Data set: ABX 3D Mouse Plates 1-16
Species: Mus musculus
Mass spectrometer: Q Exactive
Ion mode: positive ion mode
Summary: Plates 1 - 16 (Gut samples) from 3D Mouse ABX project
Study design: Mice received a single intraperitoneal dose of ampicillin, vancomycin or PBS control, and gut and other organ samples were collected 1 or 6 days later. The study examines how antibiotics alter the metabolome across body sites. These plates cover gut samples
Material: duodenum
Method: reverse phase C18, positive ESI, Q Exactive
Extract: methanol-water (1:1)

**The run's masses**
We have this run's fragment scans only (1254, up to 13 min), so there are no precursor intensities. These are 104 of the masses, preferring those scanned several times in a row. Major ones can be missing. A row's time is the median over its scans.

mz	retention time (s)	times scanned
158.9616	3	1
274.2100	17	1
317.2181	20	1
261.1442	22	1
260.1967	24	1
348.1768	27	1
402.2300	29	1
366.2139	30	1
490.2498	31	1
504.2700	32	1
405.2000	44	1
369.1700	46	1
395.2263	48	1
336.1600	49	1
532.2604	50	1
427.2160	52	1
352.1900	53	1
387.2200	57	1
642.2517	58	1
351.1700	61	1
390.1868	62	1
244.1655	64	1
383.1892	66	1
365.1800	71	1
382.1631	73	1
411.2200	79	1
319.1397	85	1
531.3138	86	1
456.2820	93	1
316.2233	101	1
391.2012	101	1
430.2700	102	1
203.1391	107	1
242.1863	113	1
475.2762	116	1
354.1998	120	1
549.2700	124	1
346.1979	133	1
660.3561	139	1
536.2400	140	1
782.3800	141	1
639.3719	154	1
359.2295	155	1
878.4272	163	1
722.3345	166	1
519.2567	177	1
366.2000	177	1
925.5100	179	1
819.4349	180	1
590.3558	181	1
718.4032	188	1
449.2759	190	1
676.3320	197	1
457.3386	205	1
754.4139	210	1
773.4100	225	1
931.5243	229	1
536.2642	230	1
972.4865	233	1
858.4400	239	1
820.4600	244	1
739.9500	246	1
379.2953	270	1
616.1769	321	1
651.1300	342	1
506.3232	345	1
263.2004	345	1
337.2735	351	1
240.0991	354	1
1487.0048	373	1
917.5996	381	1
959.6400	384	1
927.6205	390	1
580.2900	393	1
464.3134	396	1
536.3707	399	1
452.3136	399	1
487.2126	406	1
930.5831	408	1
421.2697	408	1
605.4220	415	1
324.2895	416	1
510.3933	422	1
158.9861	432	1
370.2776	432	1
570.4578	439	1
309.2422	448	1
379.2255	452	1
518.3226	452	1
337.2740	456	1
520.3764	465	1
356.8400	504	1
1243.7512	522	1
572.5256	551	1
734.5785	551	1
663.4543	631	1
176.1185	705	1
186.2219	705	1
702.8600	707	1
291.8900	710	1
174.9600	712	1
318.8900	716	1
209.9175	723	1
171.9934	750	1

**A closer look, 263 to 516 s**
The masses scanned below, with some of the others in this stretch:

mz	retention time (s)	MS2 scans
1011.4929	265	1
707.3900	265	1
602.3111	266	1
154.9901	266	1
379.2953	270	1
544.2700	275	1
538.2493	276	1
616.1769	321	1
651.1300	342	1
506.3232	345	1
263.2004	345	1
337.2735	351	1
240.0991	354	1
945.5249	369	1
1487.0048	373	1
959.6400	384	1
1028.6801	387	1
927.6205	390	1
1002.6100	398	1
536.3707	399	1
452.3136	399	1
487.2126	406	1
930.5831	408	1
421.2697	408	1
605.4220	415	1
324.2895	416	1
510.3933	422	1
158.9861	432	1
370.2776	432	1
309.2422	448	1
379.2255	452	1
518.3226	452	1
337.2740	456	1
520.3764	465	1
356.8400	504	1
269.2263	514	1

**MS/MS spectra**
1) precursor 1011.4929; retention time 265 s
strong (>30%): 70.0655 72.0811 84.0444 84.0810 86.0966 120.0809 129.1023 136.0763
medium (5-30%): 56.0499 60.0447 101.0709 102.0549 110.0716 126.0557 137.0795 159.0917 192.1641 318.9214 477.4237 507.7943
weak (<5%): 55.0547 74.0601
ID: Small ions: 159.0917 C10H11N2+, 136.0763 C8H10NO+, 126.0557 C6H8NO2+, 120.0809 C8H10N+, 110.0716 C5H8N3+, 102.0549 C4H8NO2+, 101.0709 C4H9N2O+, 86.0966 C5H12N+, 84.0810 C5H10N+, 84.0444 C4H6NO+, 72.0811 C4H10N+, 70.0655 C4H8N+, 60.0447 C2H6NO+, 56.0499 C3H6N+.

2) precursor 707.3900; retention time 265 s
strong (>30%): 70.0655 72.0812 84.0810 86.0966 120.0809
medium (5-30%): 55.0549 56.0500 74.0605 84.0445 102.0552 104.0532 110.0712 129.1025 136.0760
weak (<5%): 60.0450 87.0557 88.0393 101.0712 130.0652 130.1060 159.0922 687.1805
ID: Small ions: 136.0760 C8H10NO+, 120.0809 C8H10N+, 110.0712 C5H8N3+, 102.0552 C4H8NO2+, 86.0966 C5H12N+, 84.0810 C5H10N+, 84.0445 C4H6NO+, 74.0605 C3H8NO+, 72.0812 C4H10N+, 70.0655 C4H8N+, 56.0500 C3H6N+, 55.0549 C4H7+. Ranked ion formulas (unconfirmed): C40H55N2O9+, score 0.08.

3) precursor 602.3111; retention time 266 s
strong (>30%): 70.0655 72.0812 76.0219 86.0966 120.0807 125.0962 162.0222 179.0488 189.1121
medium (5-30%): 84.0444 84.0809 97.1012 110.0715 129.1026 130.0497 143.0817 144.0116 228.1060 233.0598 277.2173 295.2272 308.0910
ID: Ion formula probably C28H48N3O9S+. This scan alone may not settle the call. (p = 0.84).
Annotated peaks:
295.2272: C18H31O3+
277.2173: C18H29O2+
228.1060: C11H18NO2S+
189.1121: C9H17O4+
162.0222: C5H8NO3S+
144.0116: C5H6NO2S+
143.0817: C6H11N2O2+
130.0497: C5H8NO3+
125.0962: C8H13O+
120.0807: C8H10N+
110.0715: C5H8N3+
97.1012: C7H13+
86.0966: C5H12N+
84.0809: C5H10N+
84.0444: C4H6NO+
76.0219: C2H6NS+
72.0812: C4H10N+
70.0655: C4H8N+

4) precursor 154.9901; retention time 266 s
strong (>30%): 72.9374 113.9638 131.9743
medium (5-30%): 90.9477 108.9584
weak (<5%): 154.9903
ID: Likely inorganic or metal-containing ion. (p = 0.80)

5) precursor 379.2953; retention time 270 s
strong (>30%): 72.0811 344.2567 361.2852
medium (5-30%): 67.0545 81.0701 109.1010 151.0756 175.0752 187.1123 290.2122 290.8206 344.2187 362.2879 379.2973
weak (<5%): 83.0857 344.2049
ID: Ion C22H39N2O3+, likely [M+H]+ of C22H38N2O3; structure open. (p = 0.88).
Annotated peaks:
379.2973: C22H39N2O3+ precursor
361.2852: C22H37N2O2+ (loss of H2O)
290.2122: C18H28NO2+ (loss of C4H11NO)
187.1123: C13H15O+
175.0752: C11H11O2+
151.0756: C9H11O2+
109.1010: C8H13+
83.0857: C6H11+
81.0701: C6H9+
72.0811: C4H10N+
67.0545: C5H7+

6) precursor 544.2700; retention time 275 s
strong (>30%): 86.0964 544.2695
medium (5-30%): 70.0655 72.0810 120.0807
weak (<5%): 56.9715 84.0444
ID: Ion formula probably C28H43NNaO6S+. This ion alone may not settle the call. (p = 0.69).
Annotated peaks:
544.2695: C28H43NNaO6S+ precursor
120.0807: C8H10N+
86.0964: C5H12N+
84.0444: C4H6NO+
72.0810: C4H10N+
70.0655: C4H8N+

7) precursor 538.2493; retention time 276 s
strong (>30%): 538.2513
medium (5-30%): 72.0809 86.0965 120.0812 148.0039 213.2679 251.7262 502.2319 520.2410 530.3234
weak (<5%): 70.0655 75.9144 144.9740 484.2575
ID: Mass differences fit H2O to 520.2410. Small ions: 120.0812 C8H10N+, 86.0965 C5H12N+, 72.0809 C4H10N+, 70.0655 C4H8N+.

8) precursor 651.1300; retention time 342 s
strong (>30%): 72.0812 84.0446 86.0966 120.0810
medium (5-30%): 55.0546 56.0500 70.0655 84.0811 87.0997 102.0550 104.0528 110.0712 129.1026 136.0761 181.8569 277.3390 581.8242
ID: Small ions: 136.0761 C8H10NO+, 120.0810 C8H10N+, 110.0712 C5H8N3+, 102.0550 C4H8NO2+, 86.0966 C5H12N+, 84.0811 C5H10N+, 84.0446 C4H6NO+, 72.0812 C4H10N+, 70.0655 C4H8N+, 56.0500 C3H6N+, 55.0546 C4H7+. Ranked ion formulas (unconfirmed): C27H27N2O17+, score 0.17.

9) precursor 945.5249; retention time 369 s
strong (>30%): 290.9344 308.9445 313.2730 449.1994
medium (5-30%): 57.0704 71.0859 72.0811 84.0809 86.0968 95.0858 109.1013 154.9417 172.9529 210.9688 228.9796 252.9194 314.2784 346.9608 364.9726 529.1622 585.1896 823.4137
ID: Small ions: 109.1013 C8H13+, 95.0858 C7H11+, 86.0968 C5H12N+, 84.0809 C5H10N+, 72.0811 C4H10N+, 71.0859 C5H11+, 57.0704 C4H9+.

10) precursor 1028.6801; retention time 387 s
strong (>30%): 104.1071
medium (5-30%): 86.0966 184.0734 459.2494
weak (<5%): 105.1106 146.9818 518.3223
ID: Small ions: 104.1071 C5H14NO+, 86.0966 C5H12N+.

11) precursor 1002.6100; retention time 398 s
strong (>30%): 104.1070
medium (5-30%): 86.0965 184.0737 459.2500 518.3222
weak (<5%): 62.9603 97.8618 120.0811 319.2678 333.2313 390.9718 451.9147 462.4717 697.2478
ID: Small ions: 104.1070 C5H14NO+, 86.0965 C5H12N+.

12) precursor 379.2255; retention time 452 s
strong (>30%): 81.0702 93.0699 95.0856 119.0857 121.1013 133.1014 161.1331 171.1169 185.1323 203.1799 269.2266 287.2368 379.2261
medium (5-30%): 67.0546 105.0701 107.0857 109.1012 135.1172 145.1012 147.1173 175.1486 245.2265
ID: Small ions: 171.1169 C13H15+, 161.1331 C12H17+, 147.1173 C11H15+, 145.1012 C11H13+, 135.1172 C10H15+, 133.1014 C10H13+, 121.1013 C9H13+, 119.0857 C9H11+, 109.1012 C8H13+, 107.0857 C8H11+, 105.0701 C8H9+, 95.0856 C7H11+, 93.0699 C7H9+, 81.0702 C6H9+, 67.0546 C5H7+. Ranked ion formulas (unconfirmed): C25H31O3+, score 0.42.

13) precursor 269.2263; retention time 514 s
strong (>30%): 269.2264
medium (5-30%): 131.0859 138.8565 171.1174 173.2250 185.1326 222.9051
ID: Ion formula probably C20H29+. (p = 0.87).
Annotated peaks:
269.2264: C20H29+ precursor
185.1326: C14H17+ (loss of C6H12)
171.1174: C13H15+ (loss of C7H14)
131.0859: C10H11+

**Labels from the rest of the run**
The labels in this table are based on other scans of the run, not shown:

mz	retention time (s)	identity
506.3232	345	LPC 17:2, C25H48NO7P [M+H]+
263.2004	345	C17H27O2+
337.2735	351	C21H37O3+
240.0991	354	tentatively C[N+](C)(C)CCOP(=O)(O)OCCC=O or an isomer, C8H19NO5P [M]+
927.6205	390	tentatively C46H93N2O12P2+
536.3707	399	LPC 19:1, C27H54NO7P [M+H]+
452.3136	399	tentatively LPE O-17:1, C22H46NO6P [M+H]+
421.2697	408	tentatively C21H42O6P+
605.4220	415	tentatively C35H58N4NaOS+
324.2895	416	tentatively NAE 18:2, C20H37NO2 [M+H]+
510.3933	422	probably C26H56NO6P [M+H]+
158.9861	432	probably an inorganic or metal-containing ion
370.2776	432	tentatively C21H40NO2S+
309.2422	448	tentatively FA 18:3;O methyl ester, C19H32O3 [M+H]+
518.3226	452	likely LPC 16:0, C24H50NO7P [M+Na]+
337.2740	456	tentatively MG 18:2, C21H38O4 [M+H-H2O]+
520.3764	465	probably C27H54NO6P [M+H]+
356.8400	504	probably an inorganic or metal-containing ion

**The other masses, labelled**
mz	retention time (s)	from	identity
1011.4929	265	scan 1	unknown
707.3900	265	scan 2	unknown
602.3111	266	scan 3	tentatively C28H48N3O9S+
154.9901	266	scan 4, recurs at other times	probably an inorganic or metal-containing ion (perhaps background, or a peak's tail)
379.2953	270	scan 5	probably C22H38N2O3 [M+H]+
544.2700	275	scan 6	tentatively C28H43NNaO6S+
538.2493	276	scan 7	unknown
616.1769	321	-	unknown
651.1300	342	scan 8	unknown
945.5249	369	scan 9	unknown
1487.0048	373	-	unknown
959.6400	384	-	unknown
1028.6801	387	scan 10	unknown
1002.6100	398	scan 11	unknown
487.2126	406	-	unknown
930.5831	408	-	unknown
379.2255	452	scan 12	unknown
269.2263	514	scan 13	tentatively C20H29+